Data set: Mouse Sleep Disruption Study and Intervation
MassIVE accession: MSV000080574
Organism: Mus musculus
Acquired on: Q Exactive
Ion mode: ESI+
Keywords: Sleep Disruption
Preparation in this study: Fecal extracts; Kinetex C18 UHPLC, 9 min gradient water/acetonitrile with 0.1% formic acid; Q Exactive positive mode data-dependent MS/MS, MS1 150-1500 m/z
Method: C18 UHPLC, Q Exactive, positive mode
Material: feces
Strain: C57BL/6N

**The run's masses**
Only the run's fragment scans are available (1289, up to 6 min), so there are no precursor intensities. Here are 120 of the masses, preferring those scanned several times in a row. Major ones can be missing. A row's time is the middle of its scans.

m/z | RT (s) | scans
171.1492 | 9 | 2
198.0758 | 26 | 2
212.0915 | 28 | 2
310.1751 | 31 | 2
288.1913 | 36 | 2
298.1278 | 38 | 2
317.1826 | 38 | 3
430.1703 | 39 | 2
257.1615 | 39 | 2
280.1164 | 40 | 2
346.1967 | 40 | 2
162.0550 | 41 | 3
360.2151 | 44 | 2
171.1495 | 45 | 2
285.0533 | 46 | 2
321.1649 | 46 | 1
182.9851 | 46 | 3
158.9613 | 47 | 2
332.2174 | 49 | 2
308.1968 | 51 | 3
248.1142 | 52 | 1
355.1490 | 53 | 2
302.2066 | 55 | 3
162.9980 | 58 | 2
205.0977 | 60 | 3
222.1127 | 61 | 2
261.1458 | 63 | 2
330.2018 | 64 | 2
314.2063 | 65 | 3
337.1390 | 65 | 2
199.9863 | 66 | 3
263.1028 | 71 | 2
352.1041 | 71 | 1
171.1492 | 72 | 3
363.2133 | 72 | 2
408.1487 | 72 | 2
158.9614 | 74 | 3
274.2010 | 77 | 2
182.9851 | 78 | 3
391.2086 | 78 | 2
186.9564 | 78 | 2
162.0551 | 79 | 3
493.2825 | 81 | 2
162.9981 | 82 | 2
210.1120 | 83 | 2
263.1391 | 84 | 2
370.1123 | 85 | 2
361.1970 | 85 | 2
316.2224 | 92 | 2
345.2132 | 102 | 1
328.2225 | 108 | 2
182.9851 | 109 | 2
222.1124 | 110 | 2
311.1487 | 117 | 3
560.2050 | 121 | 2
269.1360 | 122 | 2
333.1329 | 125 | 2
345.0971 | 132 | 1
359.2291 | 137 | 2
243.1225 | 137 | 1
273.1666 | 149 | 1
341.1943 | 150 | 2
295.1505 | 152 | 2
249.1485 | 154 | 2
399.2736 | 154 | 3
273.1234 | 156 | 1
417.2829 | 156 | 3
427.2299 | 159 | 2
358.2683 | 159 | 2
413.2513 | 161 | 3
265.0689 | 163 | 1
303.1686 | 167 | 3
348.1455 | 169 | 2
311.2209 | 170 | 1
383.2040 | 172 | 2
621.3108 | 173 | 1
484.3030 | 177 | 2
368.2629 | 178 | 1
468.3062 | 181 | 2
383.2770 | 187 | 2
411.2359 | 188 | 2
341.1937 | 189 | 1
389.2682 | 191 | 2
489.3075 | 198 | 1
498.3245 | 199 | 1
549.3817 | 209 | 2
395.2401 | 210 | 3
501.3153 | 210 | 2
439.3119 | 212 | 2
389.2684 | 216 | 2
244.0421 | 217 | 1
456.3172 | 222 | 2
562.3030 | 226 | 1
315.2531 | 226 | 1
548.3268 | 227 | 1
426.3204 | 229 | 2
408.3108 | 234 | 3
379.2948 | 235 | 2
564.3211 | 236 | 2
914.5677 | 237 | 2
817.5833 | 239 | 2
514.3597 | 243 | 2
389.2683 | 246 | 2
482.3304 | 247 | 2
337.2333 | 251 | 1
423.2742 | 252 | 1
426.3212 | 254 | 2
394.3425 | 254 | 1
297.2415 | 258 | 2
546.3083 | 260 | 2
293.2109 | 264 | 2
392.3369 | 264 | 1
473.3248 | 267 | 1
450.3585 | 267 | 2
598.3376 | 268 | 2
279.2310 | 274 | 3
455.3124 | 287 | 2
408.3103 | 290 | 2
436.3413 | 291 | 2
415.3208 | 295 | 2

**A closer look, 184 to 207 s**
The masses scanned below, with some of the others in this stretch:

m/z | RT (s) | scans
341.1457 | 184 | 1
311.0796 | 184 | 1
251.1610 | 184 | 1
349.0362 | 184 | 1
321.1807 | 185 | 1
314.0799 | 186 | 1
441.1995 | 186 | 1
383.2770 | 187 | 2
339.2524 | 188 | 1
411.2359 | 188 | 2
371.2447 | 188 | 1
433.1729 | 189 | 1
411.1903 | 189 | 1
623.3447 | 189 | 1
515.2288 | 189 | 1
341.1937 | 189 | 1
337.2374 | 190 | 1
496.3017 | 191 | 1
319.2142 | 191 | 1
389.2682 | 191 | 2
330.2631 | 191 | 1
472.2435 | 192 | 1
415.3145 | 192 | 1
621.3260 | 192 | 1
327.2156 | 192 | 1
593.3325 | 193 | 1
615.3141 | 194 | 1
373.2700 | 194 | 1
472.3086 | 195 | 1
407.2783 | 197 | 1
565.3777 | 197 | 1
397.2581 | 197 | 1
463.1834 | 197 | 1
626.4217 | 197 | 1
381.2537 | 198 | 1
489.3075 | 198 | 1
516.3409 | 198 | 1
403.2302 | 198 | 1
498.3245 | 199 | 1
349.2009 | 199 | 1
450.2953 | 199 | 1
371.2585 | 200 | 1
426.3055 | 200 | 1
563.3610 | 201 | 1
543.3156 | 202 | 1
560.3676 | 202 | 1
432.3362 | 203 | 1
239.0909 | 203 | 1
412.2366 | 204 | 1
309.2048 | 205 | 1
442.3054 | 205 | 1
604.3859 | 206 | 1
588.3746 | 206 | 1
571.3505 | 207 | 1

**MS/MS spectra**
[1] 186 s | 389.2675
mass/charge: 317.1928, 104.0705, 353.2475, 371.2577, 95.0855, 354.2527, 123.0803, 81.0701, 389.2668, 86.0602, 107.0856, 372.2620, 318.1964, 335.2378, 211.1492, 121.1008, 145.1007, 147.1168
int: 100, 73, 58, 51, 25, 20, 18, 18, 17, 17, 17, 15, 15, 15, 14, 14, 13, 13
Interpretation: Tentative composition C24H37O4+. (p = 0.74).
Peak assignments:
81.0701 C6H9+
95.0855 C7H11+
107.0856 C8H11+
121.1008 C9H13+
123.0803 C8H11O+
145.1007 C11H13+
147.1168 C11H15+
211.1492 C16H19+
335.2378 C24H31O+ (3 H2O lost)
353.2475 C24H33O2+ (2 H2O lost)
371.2577 C24H35O3+ (H2O lost)
389.2668 C24H37O4+ precursor

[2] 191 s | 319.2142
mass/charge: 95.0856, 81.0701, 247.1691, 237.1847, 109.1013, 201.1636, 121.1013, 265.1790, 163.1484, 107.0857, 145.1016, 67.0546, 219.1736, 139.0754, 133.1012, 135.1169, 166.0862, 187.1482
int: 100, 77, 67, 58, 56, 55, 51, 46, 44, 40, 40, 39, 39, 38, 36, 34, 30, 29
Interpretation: C16H31O6+; most likely C16H30O6 as [M+H]+. No structure assigned. (p = 0.98). Likely class: Fatty Acyls.
Peak assignments:
67.0546 C5H7+
81.0701 C6H9+
95.0856 C7H11+
107.0857 C8H11+
109.1013 C8H13+
121.1013 C9H13+
133.1012 C10H13+
135.1169 C10H15+
139.0754 C8H11O2+
145.1016 C11H13+
163.1484 C12H19+
187.1482 C14H19+
201.1636 C15H21+
219.1736 C15H23O+
237.1847 C15H25O2+
247.1691 C16H23O2+
265.1790 C16H25O3+ (3 H2O lost)
Chance of each structure for C16H30O6 [M+H]+:
7,8-dihydroxyhexadecanedioic acid, O=C(O)CCCCCCCC(O)C(O)CCCCCC(=O)O: 23%
other: 77%

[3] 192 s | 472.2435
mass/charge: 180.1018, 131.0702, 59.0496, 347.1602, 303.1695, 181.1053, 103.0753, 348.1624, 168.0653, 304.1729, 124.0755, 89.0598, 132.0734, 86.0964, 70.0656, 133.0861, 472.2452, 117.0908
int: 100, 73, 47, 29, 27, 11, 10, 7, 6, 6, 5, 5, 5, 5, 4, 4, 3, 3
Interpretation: Tentative composition C25H34N3O6+. This ion alone may not settle the call. (p = 0.60).
Peak assignments:
59.0496 C3H7O+
70.0656 C4H8N+
86.0964 C5H12N+
103.0753 C5H11O2+
124.0755 C7H10NO+
131.0702 C6H11O3+
168.0653 C8H10NO3+
180.1018 C10H14NO2+
303.1695 C17H23N2O3+
347.1602 C18H23N2O5+
472.2452 C25H34N3O6+ precursor

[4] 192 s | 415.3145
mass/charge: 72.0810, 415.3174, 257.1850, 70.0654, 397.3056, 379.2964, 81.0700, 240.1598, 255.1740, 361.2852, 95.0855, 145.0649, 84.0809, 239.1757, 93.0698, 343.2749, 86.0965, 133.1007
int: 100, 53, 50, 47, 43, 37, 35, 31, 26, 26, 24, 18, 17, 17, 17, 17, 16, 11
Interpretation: C22H43N2O5+; most likely C22H42N2O5 as [M+H]+. No structure assigned. (p = 0.86).
Peak assignments:
70.0654 C4H8N+
72.0810 C4H10N+
81.0700 C6H9+
84.0809 C5H10N+
86.0965 C5H12N+
93.0698 C7H9+
95.0855 C7H11+
133.1007 C10H13+
145.0649 C10H9O+
239.1757 C13H23N2O2+
240.1598 C13H22NO3+
257.1850 C13H25N2O3+
343.2749 C22H35N2O+
361.2852 C22H37N2O2+ (3 H2O lost)
379.2964 C22H39N2O3+ (2 H2O lost)
397.3056 C22H41N2O4+ (H2O lost)
415.3174 C22H43N2O5+ precursor

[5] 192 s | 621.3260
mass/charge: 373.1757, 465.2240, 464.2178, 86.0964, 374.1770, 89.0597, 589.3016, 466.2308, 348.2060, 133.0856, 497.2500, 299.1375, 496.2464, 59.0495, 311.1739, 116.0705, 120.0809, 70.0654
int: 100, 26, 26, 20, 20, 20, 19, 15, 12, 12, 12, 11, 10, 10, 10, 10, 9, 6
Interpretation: Tentative composition C34H45N4O7+. (p = 0.74).
Peak assignments:
59.0495 C3H7O+
70.0654 C4H8N+
86.0964 C5H12N+
116.0705 C5H10NO2+
120.0809 C8H10N+
299.1375 C17H19N2O3+
311.1739 C19H23N2O2+
348.2060 C22H26N3O+
373.1757 C20H25N2O5+
464.2178 C26H30N3O5+
465.2240 C28H33O6+
466.2308 C26H32N3O5+
497.2500 C29H37O7+
589.3016 C33H41N4O6+ (CH4O lost)

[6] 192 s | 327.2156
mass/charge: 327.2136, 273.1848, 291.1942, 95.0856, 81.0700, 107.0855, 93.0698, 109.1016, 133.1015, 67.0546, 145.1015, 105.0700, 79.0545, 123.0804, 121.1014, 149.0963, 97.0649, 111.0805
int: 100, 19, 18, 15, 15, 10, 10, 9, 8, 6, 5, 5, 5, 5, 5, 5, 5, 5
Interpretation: Neutral losses: 2 H2O to 291.1942, 3 H2O to 273.1848. By mass alone: 145.1015 C11H13+, 133.1015 C10H13+, 121.1014 C9H13+, 109.1016 C8H13+, 107.0855 C8H11+, 105.0700 C8H9+, 95.0856 C7H11+, 93.0698 C7H9+, 81.0700 C6H9+, 79.0545 C6H7+, 67.0546 C5H7+.

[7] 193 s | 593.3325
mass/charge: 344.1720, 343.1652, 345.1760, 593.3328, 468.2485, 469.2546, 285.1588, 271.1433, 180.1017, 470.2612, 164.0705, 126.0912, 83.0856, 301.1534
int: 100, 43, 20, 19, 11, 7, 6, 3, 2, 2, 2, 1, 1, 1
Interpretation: C33H45N4O6+; most likely C33H44N4O6 as [M+H]+. No structure assigned. (p = 0.74).
Peak assignments:
285.1588 C17H21N2O2+
343.1652 C19H23N2O4+
344.1720 C19H24N2O4+•
468.2485 C26H34N3O5+
593.3328 C33H45N4O6+ precursor
Chance of each structure for C33H44N4O6 [M+H]+:
CCC1=C(C)C(Cc2[nH]c(C=C3N=C(CC4NC(=O)C(C)C4CC)C(C)=C3CCC(=O)O)c(CCC(=O)O)c2C)NC1=O (in silico): 16%
other: 84%

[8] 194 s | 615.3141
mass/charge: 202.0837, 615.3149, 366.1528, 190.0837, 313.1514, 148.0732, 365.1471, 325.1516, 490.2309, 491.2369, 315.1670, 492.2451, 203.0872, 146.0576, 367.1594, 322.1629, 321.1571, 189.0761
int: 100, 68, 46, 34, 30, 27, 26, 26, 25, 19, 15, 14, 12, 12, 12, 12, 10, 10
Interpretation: Appears at about the same time as scan 7, and together they fit one molecule, C33H44N4O6, as [M+H]+ there and [M+Na]+ here. Tentatively Urobilinogen, CCC1=C(C)C(Cc2[nH]c(Cc3[nH]c(CC4NC(=O)C(C)=C4CC)c(C)c3CCC(=O)O)c(CCC(=O)O)c2C)NC1=O (C33H44N4O6, [M+Na]+). (p = 0.64). Likely class: Tetrapyrroles and derivatives.
Peak assignments:
146.0576 C7H9NNaO+
148.0732 C7H11NNaO+
190.0837 C9H13NNaO2+
202.0837 C10H13NNaO2+
491.2369 C28H36NaO6+
492.2451 C26H35N3NaO5+
615.3149 C33H44N4NaO6+ precursor
Chance of each structure for C33H44N4O6 [M+Na]+:
Urobilinogen, CCC1=C(C)C(Cc2[nH]c(Cc3[nH]c(CC4NC(=O)C(C)=C4CC)c(C)c3CCC(=O)O)c(CCC(=O)O)c2C)NC1=O: 64%
CCC1=C(C)C(Cc2[nH]c(Cc3[nH]c(CC4NC(=O)C(CC)=C4C)c(C)c3CCC(=O)O)c(CCC(=O)O)c2C)NC1=O: 4%
other: 32%

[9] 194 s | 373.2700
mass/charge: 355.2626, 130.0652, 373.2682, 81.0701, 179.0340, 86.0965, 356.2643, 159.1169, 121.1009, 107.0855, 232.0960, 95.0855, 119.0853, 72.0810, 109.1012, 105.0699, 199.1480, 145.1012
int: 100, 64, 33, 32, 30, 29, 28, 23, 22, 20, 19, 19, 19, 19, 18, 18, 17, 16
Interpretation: Tentative composition C19H37N2O5+. Possibly formed in the source. (p = 0.84).
Peak assignments:
72.0810 C4H10N+
81.0701 C6H9+
86.0965 C5H12N+
95.0855 C7H11+
105.0699 C8H9+
107.0855 C8H11+
109.1012 C8H13+
119.0853 C9H11+
121.1009 C9H13+
130.0652 C9H8N+
145.1012 C11H13+
159.1169 C12H15+
179.0340 C9H7O4+
199.1480 C15H19+
373.2682 C19H37N2O5+ precursor

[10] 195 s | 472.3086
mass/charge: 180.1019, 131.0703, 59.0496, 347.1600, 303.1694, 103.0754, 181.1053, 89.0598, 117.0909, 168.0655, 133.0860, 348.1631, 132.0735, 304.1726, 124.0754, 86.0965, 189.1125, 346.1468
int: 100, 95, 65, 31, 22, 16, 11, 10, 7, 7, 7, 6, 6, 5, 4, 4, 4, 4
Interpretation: Tentative composition C21H46NO10+. A better scan would help confirm this. (p = 0.66).
Peak assignments:
59.0496 C3H7O+
89.0598 C4H9O2+
103.0754 C5H11O2+
117.0909 C6H13O2+
131.0703 C6H11O3+
133.0860 C6H13O3+
168.0655 C8H10NO3+
180.1019 C10H14NO2+
189.1125 C9H17O4+

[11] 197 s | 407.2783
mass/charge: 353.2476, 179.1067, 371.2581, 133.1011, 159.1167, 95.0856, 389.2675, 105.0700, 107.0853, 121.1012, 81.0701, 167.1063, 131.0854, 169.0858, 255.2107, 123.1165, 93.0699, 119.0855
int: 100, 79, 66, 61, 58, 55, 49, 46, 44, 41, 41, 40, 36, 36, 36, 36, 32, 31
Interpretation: Neutral losses: H2O to 389.2675, 2 H2O to 371.2581, 3 H2O to 353.2476. By mass alone: 159.1167 C12H15+, 133.1011 C10H13+, 131.0854 C10H11+, 123.1165 C9H15+, 121.1012 C9H13+, 119.0855 C9H11+, 107.0853 C8H11+, 105.0700 C8H9+, 95.0856 C7H11+, 93.0699 C7H9+, 81.0701 C6H9+.

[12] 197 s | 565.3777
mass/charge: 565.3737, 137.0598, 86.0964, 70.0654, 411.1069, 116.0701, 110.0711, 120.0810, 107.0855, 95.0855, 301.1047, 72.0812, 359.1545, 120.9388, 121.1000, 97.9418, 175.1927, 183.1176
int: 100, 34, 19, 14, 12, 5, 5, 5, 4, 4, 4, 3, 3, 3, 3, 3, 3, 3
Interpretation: By mass alone: 120.0810 C8H10N+, 116.0701 C5H10NO2+, 107.0855 C8H11+, 95.0855 C7H11+, 86.0964 C5H12N+, 72.0812 C4H10N+, 70.0654 C4H8N+. Often a marker: 86.0964 (leucine or isoleucine immonium), 70.0654 (proline immonium); isomers are possible.

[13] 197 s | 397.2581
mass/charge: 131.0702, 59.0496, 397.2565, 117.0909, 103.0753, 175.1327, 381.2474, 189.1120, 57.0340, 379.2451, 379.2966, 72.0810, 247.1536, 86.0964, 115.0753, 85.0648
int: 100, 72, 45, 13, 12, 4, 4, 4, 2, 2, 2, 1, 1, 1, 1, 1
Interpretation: Formula only (level 4): C22H36O6, [M+H]+.
Peak assignments:
59.0496 C3H7O+
103.0753 C5H11O2+
117.0909 C6H13O2+
131.0702 C6H11O3+
175.1327 C9H19O3+
189.1120 C9H17O4+
397.2565 C22H37O6+ precursor

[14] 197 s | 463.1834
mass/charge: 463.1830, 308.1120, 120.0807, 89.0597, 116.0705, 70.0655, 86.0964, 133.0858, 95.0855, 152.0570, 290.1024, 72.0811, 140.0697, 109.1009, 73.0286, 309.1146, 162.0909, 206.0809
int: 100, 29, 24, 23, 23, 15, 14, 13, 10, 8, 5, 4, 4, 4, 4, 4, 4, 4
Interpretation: Tentatively Diferuloyl putrescine, COc1cc(C=CC(=O)NCCCCNC(=O)C=Cc2ccc(O)c(OC)c2)ccc1O (C24H28N2O6, [M+Na]+). (p = 0.61). Likely class: Cinnamic acids and derivatives. A better scan would help confirm this.
Peak assignments:
70.0655 C4H8N+
72.0811 C4H10N+
73.0286 C3H5O2+
86.0964 C5H12N+
95.0855 C7H11+
109.1009 C8H13+
116.0705 C5H10NO2+
120.0807 C8H10N+
140.0697 C7H10NO2+
152.0570 C7H8N2O2+•
162.0909 C10H12NO+
206.0809 C11H12NO3+
290.1024 C15H16NO5+
463.1830 C24H28N2NaO6+ precursor
Chance of each structure for C24H28N2O6 [M+Na]+:
Diferuloyl putrescine, COc1cc(C=CC(=O)NCCCCNC(=O)C=Cc2ccc(O)c(OC)c2)ccc1O: 61%
COc1ccc(C=CC(=O)NCCCCNC(=O)C=Cc2ccc(OC)c(O)c2)cc1O: 4%
other: 35%

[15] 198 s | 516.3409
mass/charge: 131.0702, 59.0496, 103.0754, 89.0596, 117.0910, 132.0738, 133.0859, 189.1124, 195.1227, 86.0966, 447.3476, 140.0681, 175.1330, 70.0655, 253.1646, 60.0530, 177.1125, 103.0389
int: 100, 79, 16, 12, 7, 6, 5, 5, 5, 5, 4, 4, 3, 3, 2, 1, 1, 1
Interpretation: Ranked ion formulas (unconfirmed): C27H51NO6P+ 0.11; C25H52NNaO6P+ 0.09. By mass alone: 89.0596 C4H9O2+, 59.0496 C3H7O+.

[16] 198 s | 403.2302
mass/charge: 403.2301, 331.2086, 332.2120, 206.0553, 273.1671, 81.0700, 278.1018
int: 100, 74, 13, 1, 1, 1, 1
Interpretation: C18H36NaO8+; most likely C18H36O8 as [M+Na]+. No structure assigned. (p = 0.85).
Peak assignments:
331.2086 C15H32NaO6+ (C3H4O2 lost)
403.2301 C18H36NaO8+ precursor

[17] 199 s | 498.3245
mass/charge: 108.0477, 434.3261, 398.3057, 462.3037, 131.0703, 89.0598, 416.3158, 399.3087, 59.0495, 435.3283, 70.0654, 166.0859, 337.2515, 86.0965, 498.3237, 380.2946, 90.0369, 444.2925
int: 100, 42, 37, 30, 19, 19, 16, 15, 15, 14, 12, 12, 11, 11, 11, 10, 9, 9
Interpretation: C27H48NO5S+; most likely C27H47NO5S as [M+H]+. No structure assigned. (p = 0.79). Likely class: Steroids and steroid derivatives.
Peak assignments:
59.0495 C3H7O+
70.0654 C4H8N+
86.0965 C5H12N+
90.0369 C3H8NS+
108.0477 C3H10NOS+
131.0703 C6H11O3+
166.0859 C9H12NO2+
337.2515 C24H33O+
380.2946 C26H38NO+
416.3158 C26H42NO3+
434.3261 C26H44NO4+ (CH4OS lost)
444.2925 C27H42NO2S+ (3 H2O lost)
462.3037 C27H44NO3S+ (2 H2O lost)
498.3237 C27H48NO5S+ precursor
Chance of each structure for C27H47NO5S [M+H]+:
CC(CCC(=O)NCCS(C)=O)C1CCC2C3C(O)CC4CC(O)CCC4(C)C3CC(O)C12C: 17%
CC(CCC(=O)NCCS(C)=O)C1CCC2C3C(O)C(O)C4CC(O)CCC4(C)C3CCC12C (in silico): 12%
other: 71%

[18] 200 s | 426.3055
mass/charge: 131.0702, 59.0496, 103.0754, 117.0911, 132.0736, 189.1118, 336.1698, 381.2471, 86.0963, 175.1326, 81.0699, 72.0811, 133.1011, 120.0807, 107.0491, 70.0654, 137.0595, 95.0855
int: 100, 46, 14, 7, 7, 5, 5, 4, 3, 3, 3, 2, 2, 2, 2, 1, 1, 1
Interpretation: C20H44NO8+; most likely C20H40O8 as [M+NH4]+. No structure assigned. (p = 0.81).
Peak assignments:
59.0496 C3H7O+
103.0754 C5H11O2+
117.0911 C6H13O2+
131.0702 C6H11O3+
189.1118 C9H17O4+

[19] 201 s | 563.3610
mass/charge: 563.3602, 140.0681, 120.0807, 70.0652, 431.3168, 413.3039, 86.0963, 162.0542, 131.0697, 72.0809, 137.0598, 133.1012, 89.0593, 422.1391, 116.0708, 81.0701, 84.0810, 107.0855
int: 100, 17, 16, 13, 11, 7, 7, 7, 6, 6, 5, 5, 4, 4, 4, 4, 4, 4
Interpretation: Neutral losses: C5H8O4 to 431.3168. By mass alone: 133.1012 C10H13+, 120.0807 C8H10N+, 116.0708 C5H10NO2+, 107.0855 C8H11+, 89.0593 C4H9O2+, 86.0963 C5H12N+, 84.0810 C5H10N+, 81.0701 C6H9+, 72.0809 C4H10N+, 70.0652 C4H8N+. Often a marker: 120.0807 (phenylalanine immonium), 89.0593 (polyethylene glycol unit), 86.0963 (leucine or isoleucine immonium); isomers are possible.

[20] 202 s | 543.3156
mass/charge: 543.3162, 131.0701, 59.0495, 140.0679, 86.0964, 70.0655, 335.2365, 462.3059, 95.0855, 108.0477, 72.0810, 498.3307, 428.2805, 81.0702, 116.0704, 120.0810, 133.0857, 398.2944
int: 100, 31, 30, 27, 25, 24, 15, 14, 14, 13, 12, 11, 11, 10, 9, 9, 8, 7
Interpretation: By mass alone: 120.0810 C8H10N+, 116.0704 C5H10NO2+, 95.0855 C7H11+, 86.0964 C5H12N+, 81.0702 C6H9+, 72.0810 C4H10N+, 70.0655 C4H8N+, 59.0495 C3H7O+. Often a marker: 120.0810 (phenylalanine immonium), 86.0964 (leucine or isoleucine immonium), 70.0655 (proline immonium); isomers are possible.

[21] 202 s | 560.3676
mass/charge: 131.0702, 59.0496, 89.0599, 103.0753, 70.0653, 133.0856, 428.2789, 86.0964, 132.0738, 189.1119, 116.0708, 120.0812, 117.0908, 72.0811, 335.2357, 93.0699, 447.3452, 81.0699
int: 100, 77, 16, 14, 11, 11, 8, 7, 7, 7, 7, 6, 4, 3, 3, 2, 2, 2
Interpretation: By mass alone: 120.0812 C8H10N+, 116.0708 C5H10NO2+, 89.0599 C4H9O2+, 86.0964 C5H12N+, 70.0653 C4H8N+, 59.0496 C3H7O+. Often a marker: 89.0599 (polyethylene glycol unit); isomers are possible.

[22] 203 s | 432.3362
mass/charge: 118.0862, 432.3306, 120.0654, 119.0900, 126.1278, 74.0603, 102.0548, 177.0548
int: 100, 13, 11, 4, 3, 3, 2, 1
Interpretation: By mass alone: 120.0654 C4H10NO3+, 118.0862 C5H12NO2+.

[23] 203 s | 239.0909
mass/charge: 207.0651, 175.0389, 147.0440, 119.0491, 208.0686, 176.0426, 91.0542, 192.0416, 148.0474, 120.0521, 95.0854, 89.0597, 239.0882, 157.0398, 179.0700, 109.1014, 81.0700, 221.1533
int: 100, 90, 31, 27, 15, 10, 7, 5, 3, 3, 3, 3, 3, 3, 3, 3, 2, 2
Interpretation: Likely Methyl sinapate, COC(=O)C=Cc1cc(OC)c(O)c(OC)c1 (C12H14O5, [M+H]+). (p = 0.76). Likely class: Cinnamic acids and derivatives.
Peak assignments:
91.0542 C7H7+ benzyl/tropylium
119.0491 C8H7O+
147.0440 C9H7O2+ coumaroyl acylium
175.0389 C10H7O3+
207.0651 C11H11O4+ (CH4O lost)
Chance of each structure for C12H14O5 [M+H]+:
Methyl sinapate, COC(=O)C=Cc1cc(OC)c(O)c(OC)c1: 76%
methyl 5-hydroxy-4-methoxy-2-(1-methoxyethenyl)benzoate, C=C(OC)c1cc(OC)c(O)cc1C(=O)OC: 7%
other: 17%

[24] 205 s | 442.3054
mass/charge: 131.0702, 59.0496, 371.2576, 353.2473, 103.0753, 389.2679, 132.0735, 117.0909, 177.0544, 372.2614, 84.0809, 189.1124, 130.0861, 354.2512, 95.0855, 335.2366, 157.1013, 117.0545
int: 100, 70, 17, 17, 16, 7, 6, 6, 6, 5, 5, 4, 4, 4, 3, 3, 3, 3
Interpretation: Ranked ion formulas (unconfirmed): C26H40N3O3+ 0.76. Top candidate: [M+H]+ of C26H39N3O3. Assuming C26H40N3O3+: fragments: 371.2576 C24H35O3+, 353.2473 C24H33O2+, 177.0544 C10H9O3+, 131.0702 C6H11O3+, 130.0861 C6H12NO2+, 117.0909 C6H13O2+, 103.0753 C5H11O2+, 84.0809 C5H10N+, 59.0496 C3H7O+.

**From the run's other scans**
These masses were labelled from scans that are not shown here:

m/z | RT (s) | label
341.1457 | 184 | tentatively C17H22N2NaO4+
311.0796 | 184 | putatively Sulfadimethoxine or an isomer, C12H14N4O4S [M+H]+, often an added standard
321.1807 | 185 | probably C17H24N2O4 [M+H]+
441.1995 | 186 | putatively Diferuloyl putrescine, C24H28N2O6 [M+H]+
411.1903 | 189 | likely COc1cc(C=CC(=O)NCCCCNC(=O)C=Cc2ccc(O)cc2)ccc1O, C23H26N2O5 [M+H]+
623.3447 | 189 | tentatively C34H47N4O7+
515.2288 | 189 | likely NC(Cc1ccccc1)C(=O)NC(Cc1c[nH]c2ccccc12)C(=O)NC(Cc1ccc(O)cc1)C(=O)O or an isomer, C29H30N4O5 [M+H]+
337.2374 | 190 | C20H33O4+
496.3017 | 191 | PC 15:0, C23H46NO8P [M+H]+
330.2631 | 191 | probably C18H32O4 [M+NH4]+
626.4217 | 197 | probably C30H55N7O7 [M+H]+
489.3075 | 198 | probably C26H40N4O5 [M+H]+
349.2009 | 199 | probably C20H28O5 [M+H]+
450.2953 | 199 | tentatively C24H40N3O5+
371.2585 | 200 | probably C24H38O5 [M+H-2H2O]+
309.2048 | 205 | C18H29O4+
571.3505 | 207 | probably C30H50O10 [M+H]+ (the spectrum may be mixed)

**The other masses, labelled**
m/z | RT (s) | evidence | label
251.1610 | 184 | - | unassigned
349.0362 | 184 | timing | probably [M+K]+ of the molecule that gives 311.0796 (putatively Sulfadimethoxine or an isomer), often an added standard
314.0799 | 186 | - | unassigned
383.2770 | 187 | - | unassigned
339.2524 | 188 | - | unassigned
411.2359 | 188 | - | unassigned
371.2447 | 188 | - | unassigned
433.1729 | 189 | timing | probably [M+Na]+ of the molecule that gives 411.1903 (C23H26N2O5)
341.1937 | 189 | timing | probably [M+Na]+ of the molecule that gives 319.2142 (C16H30O6)
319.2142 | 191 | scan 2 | probably C16H30O6 [M+H]+
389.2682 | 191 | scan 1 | tentatively C24H37O4+
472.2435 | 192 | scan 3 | tentatively C25H34N3O6+
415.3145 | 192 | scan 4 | probably C22H42N2O5 [M+H]+
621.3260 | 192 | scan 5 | tentatively C34H45N4O7+
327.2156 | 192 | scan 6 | unassigned
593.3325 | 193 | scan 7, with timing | probably [M+H]+ of the molecule that gives 615.3141 (tentatively Urobilinogen)
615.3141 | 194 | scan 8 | tentatively Urobilinogen, C33H44N4O6 [M+Na]+
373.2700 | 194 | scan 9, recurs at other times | tentatively C19H37N2O5+ (perhaps background, or a peak's tail)
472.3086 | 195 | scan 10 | tentatively C21H46NO10+
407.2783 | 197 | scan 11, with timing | probably [M+H]+ of the molecule that gives 371.2585 (C24H38O5)
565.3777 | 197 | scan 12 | unassigned
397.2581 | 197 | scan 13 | probably C22H36O6 [M+H]+
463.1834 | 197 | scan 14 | tentatively Diferuloyl putrescine, C24H28N2O6 [M+Na]+
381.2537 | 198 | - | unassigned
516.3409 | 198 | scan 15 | unassigned
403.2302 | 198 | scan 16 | probably C18H36O8 [M+Na]+
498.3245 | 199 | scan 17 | probably C27H47NO5S [M+H]+
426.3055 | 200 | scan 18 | probably C20H40O8 [M+NH4]+
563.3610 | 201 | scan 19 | unassigned
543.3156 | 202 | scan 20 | unassigned
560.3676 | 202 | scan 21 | unassigned
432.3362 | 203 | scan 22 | unassigned
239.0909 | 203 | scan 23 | likely Methyl sinapate, C12H14O5 [M+H]+
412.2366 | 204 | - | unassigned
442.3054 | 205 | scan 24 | unassigned
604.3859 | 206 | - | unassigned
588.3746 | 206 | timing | probably [M+NH4]+ of the molecule that gives 571.3505 (C30H50O10)

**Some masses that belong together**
- At 184 s, 2 masses probably come from one molecule, putatively Sulfadimethoxine or an isomer (C12H14N4O4S), often an added standard: 311.0796 [M+H]+ and 349.0362 [M+K]+.
- At 189 s, 2 masses probably come from one molecule, likely COc1cc(C=CC(=O)NCCCCNC(=O)C=Cc2ccc(O)cc2)ccc1O (C23H26N2O5): 411.1903 [M+H]+ and 433.1729 [M+Na]+.
- At 191 s, 2 masses probably come from one molecule, C16H30O6: 319.2142 [M+H]+ and 341.1937 [M+Na]+.
- At 194 s, 2 masses probably come from one molecule, tentatively Urobilinogen (C33H44N4O6): 615.3141 [M+Na]+ and 593.3325 [M+H]+.
- At 200 s, 2 masses probably come from one molecule, C24H38O5: 371.2585 [M+H-2H2O]+ and 407.2783 [M+H]+.
- At 207 s, 2 masses probably come from one molecule, C30H50O10: 571.3505 [M+H]+ and 588.3746 [M+NH4]+.